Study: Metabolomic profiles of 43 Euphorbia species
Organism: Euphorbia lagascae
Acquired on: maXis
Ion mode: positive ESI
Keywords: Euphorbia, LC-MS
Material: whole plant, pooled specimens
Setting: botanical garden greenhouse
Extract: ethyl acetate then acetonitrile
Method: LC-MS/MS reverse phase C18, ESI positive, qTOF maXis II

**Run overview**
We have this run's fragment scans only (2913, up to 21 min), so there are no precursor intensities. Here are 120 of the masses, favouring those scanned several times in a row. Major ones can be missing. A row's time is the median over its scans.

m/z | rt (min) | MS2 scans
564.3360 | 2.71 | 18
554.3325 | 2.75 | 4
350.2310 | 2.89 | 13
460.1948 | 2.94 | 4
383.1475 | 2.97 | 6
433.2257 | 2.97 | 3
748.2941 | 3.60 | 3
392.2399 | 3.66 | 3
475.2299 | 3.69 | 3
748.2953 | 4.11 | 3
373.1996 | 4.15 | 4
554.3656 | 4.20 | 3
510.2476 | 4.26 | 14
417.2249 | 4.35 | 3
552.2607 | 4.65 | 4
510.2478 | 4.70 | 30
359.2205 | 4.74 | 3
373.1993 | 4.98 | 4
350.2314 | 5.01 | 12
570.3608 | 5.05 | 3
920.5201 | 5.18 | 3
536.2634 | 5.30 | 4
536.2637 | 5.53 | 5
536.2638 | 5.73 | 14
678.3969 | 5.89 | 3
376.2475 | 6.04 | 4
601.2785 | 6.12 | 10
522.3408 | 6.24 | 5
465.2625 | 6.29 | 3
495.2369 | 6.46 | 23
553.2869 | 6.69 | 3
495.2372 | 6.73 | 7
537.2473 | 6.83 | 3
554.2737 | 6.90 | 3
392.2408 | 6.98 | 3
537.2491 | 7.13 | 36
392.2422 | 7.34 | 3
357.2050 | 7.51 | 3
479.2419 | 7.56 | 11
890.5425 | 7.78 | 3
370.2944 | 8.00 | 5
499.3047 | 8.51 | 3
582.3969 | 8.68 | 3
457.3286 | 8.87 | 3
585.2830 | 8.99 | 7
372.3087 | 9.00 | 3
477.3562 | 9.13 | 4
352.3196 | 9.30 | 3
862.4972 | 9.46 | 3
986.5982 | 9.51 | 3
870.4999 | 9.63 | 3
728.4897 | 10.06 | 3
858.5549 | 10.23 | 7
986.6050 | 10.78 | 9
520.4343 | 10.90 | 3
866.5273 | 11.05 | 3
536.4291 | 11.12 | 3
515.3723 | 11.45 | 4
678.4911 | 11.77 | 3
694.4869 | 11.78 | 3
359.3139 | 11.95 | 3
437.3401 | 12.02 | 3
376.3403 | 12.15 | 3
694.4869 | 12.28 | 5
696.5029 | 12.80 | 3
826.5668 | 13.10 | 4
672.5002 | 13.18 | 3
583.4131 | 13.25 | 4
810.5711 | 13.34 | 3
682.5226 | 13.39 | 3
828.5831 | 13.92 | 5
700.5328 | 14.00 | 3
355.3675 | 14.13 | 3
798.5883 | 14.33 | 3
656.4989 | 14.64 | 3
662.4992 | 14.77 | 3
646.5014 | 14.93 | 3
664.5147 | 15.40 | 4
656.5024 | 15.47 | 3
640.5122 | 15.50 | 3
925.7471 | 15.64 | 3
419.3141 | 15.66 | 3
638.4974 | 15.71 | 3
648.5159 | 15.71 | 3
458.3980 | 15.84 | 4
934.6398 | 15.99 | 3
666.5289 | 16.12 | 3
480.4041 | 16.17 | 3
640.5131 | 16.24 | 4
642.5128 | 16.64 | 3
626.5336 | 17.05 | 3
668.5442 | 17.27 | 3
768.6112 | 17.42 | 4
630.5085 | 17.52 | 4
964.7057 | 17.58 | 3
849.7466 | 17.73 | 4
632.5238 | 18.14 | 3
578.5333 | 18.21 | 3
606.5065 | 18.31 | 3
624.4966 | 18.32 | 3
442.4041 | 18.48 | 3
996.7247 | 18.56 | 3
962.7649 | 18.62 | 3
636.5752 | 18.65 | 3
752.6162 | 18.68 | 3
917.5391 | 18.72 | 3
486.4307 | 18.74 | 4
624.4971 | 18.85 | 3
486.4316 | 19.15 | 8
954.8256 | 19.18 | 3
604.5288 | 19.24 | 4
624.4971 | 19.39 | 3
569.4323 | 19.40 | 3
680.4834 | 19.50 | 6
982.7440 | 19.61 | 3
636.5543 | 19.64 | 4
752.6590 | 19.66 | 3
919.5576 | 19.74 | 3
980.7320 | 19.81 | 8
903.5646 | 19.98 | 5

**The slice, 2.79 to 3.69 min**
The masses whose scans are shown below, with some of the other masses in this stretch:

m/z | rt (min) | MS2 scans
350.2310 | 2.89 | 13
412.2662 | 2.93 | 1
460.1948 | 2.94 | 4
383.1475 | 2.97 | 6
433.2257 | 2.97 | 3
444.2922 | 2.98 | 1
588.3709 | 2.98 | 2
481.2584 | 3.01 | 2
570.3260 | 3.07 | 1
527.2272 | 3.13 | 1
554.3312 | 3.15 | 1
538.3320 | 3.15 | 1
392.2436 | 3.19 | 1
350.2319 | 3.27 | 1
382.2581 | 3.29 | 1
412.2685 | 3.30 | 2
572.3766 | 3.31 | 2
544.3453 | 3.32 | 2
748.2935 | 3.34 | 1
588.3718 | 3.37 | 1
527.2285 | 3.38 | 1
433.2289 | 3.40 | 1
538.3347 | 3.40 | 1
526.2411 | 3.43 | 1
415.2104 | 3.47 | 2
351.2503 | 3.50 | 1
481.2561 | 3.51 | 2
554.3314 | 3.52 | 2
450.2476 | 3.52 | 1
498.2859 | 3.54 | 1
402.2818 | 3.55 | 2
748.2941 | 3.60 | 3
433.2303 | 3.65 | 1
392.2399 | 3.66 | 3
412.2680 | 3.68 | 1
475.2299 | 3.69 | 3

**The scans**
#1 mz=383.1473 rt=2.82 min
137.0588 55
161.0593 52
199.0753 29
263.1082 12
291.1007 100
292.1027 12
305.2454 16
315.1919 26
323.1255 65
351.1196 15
Precursor loses CH4O to 351.1196, C2H4O2 to 323.1255. No confident formula. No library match.

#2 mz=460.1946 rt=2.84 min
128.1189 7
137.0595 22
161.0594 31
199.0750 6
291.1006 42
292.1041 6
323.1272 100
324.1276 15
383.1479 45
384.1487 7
Ion formula C24H30NO8+; adduct and structure open.
Fragment ions:
  137.0595: C8H9O2+
  161.0594: C10H9O2+
  323.1272: C23H17NO+•
  383.1479: C22H23O6+ (C2H7NO2 lost)

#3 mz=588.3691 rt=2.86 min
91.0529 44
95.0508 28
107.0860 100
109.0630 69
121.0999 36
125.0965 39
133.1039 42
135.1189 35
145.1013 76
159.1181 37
Small ions: 91.0529 C7H7+. Commonly read as 91.0529 (benzyl or tropylium), though other structures fit. No confident formula. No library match.

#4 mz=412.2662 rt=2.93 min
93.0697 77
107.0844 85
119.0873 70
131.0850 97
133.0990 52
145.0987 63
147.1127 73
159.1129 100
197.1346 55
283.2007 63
Small ions: 131.0850 C10H11+, 107.0844 C8H11+, 93.0697 C7H9+. No confident formula. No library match.

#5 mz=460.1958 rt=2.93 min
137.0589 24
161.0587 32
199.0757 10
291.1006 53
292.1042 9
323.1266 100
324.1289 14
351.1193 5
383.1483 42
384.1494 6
[M+NH4]+ of C24H26O8; best candidate, uncertain: Dimeric coniferyl acetate, COc1cc(C2Oc3c(OC)cc(C=CCOC(C)=O)cc3C2COC(C)=O)ccc1O.
Fragment ions:
  137.0589: C8H9O2+
  161.0587: C10H9O2+
  323.1266: C20H19O4+
  351.1193: C21H19O5+
Ranked candidates for C24H26O8 [M+NH4]+:
  Dimeric coniferyl acetate, COc1cc(C2Oc3c(OC)cc(C=CCOC(C)=O)cc3C2COC(C)=O)ccc1O: 0.57
  something else: 0.43

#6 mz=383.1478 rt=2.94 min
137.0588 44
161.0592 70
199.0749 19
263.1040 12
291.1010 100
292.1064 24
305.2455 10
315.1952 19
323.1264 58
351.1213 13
Ion formula C22H23O6+; adduct and structure open.
Fragment ions:
  137.0588: C8H9O2+
  161.0592: C10H9O2+
  199.0749: C13H11O2+
  263.1040: C18H15O2+
  323.1264: C20H19O4+ (C2H4O2 lost)
  351.1213: C21H19O5+ (CH4O lost)

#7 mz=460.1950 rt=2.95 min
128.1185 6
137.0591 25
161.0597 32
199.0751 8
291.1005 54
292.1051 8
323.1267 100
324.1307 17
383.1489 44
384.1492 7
[M+NH4]+ of C24H26O8; best candidate, uncertain: Dimeric coniferyl acetate, COc1cc(C2Oc3c(OC)cc(C=CCOC(C)=O)cc3C2COC(C)=O)ccc1O.

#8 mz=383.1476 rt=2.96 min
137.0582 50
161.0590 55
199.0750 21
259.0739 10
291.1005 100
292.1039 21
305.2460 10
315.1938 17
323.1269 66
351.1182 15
Ion formula C22H23O6+; adduct and structure open. Class: 2-arylbenzofuran flavonoids.
Fragment ions:
  137.0582: C8H9O2+
  161.0590: C10H9O2+
  291.1005: C19H15O3+ (C3H8O3 lost)
  323.1269: C20H19O4+ (C2H4O2 lost)
  351.1182: C21H19O5+ (CH4O lost)

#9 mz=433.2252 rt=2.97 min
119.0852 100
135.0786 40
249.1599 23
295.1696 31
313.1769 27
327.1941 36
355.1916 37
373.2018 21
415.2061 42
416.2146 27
Precursor loses C2H4O2 to 373.2018. Small ions: 119.0852 C9H11+. No confident formula. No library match.

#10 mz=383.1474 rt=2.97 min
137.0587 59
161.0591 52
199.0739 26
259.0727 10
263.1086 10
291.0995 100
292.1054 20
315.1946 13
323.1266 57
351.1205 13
Ion formula C22H23O6+; adduct and structure open. Class: 2-arylbenzofuran flavonoids.
Fragment ions:
  137.0587: C8H9O2+
  161.0591: C10H9O2+
  199.0739: C13H11O2+
  291.0995: C19H15O3+ (C3H8O3 lost)
  323.1266: C20H19O4+ (C2H4O2 lost)
  351.1205: C21H19O5+ (CH4O lost)

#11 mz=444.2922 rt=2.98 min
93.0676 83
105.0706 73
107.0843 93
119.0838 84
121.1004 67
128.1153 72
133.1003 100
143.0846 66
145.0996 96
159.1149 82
Tentative formulas, best first: C27H42NO2S+, score 0.60. Under C27H42NO2S+: fragments: 159.1149 C12H15+, 145.0996 C11H13+, 143.0846 C11H11+, 119.0838 C9H11+, 107.0843 C8H11+. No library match.

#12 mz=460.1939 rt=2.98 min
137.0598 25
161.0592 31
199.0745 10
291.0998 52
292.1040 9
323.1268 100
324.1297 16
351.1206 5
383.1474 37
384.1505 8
[M+NH4]+ of C24H26O8; best candidate, uncertain: Dimeric coniferyl acetate, COc1cc(C2Oc3c(OC)cc(C=CCOC(C)=O)cc3C2COC(C)=O)ccc1O.
Fragment ions:
  161.0592: C10H9O2+
  199.0745: C13H11O2+
  323.1268: C20H19O4+
  351.1206: C21H19O5+
  383.1474: C22H23O6+ (C2H7NO2 lost)
Ranked candidates for C24H26O8 [M+NH4]+:
  Dimeric coniferyl acetate, COc1cc(C2Oc3c(OC)cc(C=CCOC(C)=O)cc3C2COC(C)=O)ccc1O: 0.57
  something else: 0.43

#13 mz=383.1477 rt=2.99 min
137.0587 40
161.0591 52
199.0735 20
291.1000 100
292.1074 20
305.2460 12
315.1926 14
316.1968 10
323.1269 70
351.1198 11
Ion formula C22H23O6+; adduct and structure open. Class: 2-arylbenzofuran flavonoids.
Fragment ions:
  137.0587: C8H9O2+
  161.0591: C10H9O2+
  199.0735: C13H11O2+
  291.1000: C19H15O3+ (C3H8O3 lost)
  292.1074: C19H16O3+•
  323.1269: C20H19O4+ (C2H4O2 lost)
  351.1198: C21H19O5+ (CH4O lost)

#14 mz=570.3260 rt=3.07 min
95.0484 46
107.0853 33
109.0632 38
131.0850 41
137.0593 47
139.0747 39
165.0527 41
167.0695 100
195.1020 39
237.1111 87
Tentative composition C29H48NO10+.
Fragment ions:
  95.0484: C6H7O+
  107.0853: C8H11+
  109.0632: C7H9O+
  131.0850: C10H11+
  137.0593: C8H9O2+
  139.0747: C8H11O2+
  165.0527: C9H9O3+
  167.0695: C9H11O3+
  195.1020: C14H13N+•
  237.1111: C13H17O4+

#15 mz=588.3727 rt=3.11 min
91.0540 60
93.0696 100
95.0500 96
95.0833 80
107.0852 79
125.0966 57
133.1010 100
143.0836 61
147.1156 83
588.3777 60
Small ions: 143.0836 C11H11+, 107.0852 C8H11+, 93.0696 C7H9+, 91.0540 C7H7+. Commonly read as 91.0540 (benzyl or tropylium), though other structures fit. No confident formula. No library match.

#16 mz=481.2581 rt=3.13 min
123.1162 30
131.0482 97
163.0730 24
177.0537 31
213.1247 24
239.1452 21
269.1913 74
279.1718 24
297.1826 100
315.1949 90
Small ions: 123.1162 C9H15+. No confident formula. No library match.

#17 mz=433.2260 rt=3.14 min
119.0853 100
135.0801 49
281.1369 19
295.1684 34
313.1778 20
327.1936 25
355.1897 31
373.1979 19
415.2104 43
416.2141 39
Small ions: 135.0801 C9H11O+, 119.0853 C9H11+. No confident formula. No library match.

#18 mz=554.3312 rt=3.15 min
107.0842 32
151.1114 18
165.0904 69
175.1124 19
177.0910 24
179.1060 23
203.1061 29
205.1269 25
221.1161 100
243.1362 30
C29H48NO9+; most likely C29H44O9 as [M+NH4]+. No structure assigned.
Fragment ions:
  107.0842: C8H11+
  151.1114: C10H15O+
  165.0904: C10H13O2+
  179.1060: C11H15O2+
  203.1061: C13H15O2+
  221.1161: C13H17O3+
  243.1362: C16H19O2+

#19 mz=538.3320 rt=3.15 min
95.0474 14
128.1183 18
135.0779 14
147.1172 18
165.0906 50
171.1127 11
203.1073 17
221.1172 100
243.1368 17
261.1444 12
Small ions: 165.0906 C10H13O2+. No confident formula. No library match.

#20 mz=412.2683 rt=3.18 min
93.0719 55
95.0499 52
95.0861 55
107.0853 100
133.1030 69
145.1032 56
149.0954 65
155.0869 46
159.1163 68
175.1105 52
Ion formula C22H38NO6+; adduct and structure open.

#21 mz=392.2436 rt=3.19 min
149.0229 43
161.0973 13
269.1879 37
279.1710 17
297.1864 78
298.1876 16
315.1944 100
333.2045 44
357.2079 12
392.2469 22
No confident formula. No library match.

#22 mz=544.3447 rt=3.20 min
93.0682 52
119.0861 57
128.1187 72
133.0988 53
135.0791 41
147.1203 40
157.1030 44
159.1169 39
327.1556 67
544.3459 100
Tentative composition C28H50NO9+.

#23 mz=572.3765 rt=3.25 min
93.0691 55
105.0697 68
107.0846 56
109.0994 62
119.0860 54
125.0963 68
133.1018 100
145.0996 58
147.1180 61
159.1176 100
Ion formula C30H54NO9+; adduct and structure open.
Fragment ions:
  93.0691: C7H9+
  105.0697: C8H9+
  107.0846: C8H11+
  109.0994: C8H13+
  145.0996: C11H13+

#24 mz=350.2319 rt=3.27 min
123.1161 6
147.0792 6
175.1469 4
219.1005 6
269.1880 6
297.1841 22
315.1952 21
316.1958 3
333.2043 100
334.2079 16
C20H32NO4+; most likely C20H28O4 as [M+NH4]+. No structure assigned.
Fragment ions:
  123.1161: C9H15+
  147.0792: C10H11O+
  175.1469: C13H19+
  219.1005: C13H15O3+
  269.1880: C19H25O+
  297.1841: C20H25O2+ (2 H2O + NH3 lost)
  333.2043: C20H29O4+ (NH3 lost)

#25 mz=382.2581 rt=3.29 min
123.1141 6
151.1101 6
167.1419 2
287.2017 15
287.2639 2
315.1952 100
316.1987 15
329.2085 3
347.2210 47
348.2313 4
Ion formula C21H36NO5+; adduct and structure open.

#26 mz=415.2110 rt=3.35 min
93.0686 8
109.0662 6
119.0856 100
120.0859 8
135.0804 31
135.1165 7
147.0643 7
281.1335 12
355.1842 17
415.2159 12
Small ions: 93.0686 C7H9+. No confident formula. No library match.

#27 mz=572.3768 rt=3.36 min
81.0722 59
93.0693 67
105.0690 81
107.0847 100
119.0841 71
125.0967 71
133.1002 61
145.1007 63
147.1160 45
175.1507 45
C30H54NO9+; most likely C30H50O9 as [M+NH4]+. No structure assigned.
Fragment ions:
  93.0693: C7H9+
  105.0690: C8H9+
  107.0847: C8H11+
  119.0841: C9H11+
  145.1007: C11H13+

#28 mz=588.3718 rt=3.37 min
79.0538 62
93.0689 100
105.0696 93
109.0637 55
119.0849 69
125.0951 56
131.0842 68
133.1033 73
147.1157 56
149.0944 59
C30H54NO10+; most likely C30H50O10 as [M+NH4]+. No structure assigned.
Fragment ions:
  79.0538: C6H7+
  93.0689: C7H9+
  105.0696: C8H9+
  109.0637: C7H9O+
  119.0849: C9H11+
  125.0951: C8H13O+
  131.0842: C10H11+
  149.0944: C10H13O+

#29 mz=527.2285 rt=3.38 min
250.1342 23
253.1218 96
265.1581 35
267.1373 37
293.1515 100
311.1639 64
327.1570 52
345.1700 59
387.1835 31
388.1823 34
No confident formula. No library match.

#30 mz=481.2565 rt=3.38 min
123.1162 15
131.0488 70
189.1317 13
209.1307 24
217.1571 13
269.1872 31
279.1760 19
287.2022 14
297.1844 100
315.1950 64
Small ions: 123.1162 C9H15+. No confident formula. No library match.

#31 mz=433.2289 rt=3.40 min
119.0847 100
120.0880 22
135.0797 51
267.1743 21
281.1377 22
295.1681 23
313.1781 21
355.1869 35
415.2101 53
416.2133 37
Small ions: 135.0797 C9H11O+, 119.0847 C9H11+. No confident formula. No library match.

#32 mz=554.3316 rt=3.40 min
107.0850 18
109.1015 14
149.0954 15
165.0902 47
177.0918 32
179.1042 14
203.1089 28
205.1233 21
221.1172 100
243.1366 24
Small ions: 149.0954 C10H13O+, 107.0850 C8H11+. No confident formula. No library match.

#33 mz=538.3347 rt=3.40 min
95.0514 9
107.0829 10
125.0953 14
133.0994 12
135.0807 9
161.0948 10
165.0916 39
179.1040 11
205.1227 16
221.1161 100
Small ions: 125.0953 C8H13O+. No confident formula. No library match.

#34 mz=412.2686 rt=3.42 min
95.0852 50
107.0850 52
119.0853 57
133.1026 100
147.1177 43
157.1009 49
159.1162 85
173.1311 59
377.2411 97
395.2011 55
Tentative composition C22H38NO6+.

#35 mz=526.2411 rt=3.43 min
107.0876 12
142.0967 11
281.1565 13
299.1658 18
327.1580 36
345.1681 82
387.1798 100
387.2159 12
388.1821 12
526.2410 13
Tentative composition C29H36NO8+.
Fragment ions:
  281.1565: C12H25O7+
  299.1658: C22H21N+•
  327.1580: C20H23O4+
  345.1681: C20H25O5+
  387.1798: C25H25NO3+•
  387.2159: C26H29NO2+•
  526.2410: precursor

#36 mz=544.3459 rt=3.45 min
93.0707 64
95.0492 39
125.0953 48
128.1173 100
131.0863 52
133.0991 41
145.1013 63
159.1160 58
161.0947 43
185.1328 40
Small ions: 159.1160 C12H15+, 125.0953 C8H13O+, 95.0492 C6H7O+. No confident formula. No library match.

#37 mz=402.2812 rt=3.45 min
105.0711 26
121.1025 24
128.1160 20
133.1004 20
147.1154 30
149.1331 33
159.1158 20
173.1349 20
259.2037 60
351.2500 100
C21H40NO6+; most likely C21H36O6 as [M+NH4]+. No structure assigned.

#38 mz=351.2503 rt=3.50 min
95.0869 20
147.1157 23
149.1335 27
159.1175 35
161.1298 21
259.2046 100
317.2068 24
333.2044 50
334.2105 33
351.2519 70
No confident formula. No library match.

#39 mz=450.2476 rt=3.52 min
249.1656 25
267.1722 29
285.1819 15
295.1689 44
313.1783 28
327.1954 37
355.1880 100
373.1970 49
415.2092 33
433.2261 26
C24H36NO7+; most likely C24H32O7 as [M+NH4]+. No structure assigned. Class: Prenol lipids.
Fragment ions:
  267.1722: C19H23O+
  285.1819: C19H25O2+
  313.1783: C20H25O3+
  355.1880: C22H27O4+
  373.1970: C22H29O5+ (C2H7NO2 lost)
  415.2092: C24H31O6+ (H2O + NH3 lost)

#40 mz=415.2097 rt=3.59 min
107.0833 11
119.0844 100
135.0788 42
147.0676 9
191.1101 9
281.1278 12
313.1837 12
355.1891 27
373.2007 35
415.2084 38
Appears at about the same time as scan 39, and together they fit one molecule, C24H32O7, as [M+NH4]+ there and [M+H-H2O]+ here. The ion is then C24H31O6+.
Fragment ions:
  119.0844: C9H11+
  135.0788: C9H11O+
  355.1891: C22H27O4+ (C2H4O2 lost)
  415.2084: precursor
Ranked candidates for C24H32O7 [M+H-H2O]+:
  COCC(Cc1ccc(OC)c(OC)c1)C(COC)Cc1cc(OC)c2c(c1)OCO2: 0.13
  something else: 0.87

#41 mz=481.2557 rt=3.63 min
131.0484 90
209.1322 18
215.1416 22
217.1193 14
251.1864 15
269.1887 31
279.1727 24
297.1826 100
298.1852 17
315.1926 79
No confident formula. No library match.

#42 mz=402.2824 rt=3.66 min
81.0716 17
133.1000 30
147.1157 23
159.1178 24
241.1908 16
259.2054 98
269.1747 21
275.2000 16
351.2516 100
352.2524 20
Ion formula C21H40NO6+; adduct and structure open.

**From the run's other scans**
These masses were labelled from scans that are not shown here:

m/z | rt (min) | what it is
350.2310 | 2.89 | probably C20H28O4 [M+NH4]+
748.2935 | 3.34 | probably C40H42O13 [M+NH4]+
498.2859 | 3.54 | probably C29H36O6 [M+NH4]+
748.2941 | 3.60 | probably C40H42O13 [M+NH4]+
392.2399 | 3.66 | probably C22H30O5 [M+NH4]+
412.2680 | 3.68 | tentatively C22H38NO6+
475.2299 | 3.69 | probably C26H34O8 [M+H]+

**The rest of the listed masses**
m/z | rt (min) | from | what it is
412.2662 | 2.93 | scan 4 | unknown
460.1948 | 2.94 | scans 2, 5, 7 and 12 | tentatively Dimeric coniferyl acetate, C24H26O8 [M+NH4]+
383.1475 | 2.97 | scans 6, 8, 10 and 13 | C22H23O6+
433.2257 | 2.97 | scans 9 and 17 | unknown
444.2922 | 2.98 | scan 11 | unknown
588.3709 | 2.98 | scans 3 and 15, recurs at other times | unknown (perhaps background, or a peak's tail)
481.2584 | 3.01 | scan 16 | unknown
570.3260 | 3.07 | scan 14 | tentatively C29H48NO10+
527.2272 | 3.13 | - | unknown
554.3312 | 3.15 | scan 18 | probably C29H44O9 [M+NH4]+
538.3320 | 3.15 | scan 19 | unknown
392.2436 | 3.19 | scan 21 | unknown
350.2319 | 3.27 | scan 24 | probably C20H28O4 [M+NH4]+
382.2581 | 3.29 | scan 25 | probably C21H36NO5+
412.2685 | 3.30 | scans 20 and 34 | probably C22H38NO6+
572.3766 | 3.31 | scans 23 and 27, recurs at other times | probably C30H50O9 [M+NH4]+ (perhaps background, or a peak's tail)
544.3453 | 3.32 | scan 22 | tentatively C28H50NO9+
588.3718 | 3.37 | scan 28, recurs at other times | probably C30H50O10 [M+NH4]+ (perhaps background, or a peak's tail)
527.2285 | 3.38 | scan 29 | unknown
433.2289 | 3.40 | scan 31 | unknown
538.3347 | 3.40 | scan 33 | unknown
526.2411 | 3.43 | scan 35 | tentatively C29H36NO8+
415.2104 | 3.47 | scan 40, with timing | probably [M+H-H2O]+ of the molecule that gives 450.2476 (C24H32O7)
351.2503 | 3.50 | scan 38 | unknown
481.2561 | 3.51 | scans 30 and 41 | unknown
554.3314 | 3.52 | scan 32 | unknown
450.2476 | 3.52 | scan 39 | probably C24H32O7 [M+NH4]+
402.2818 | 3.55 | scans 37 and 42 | probably C21H36O6 [M+NH4]+
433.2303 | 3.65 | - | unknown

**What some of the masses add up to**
- At 3.52 min, 2 masses probably come from one molecule, C24H32O7: 450.2476 [M+NH4]+ and 415.2104 [M+H-H2O]+.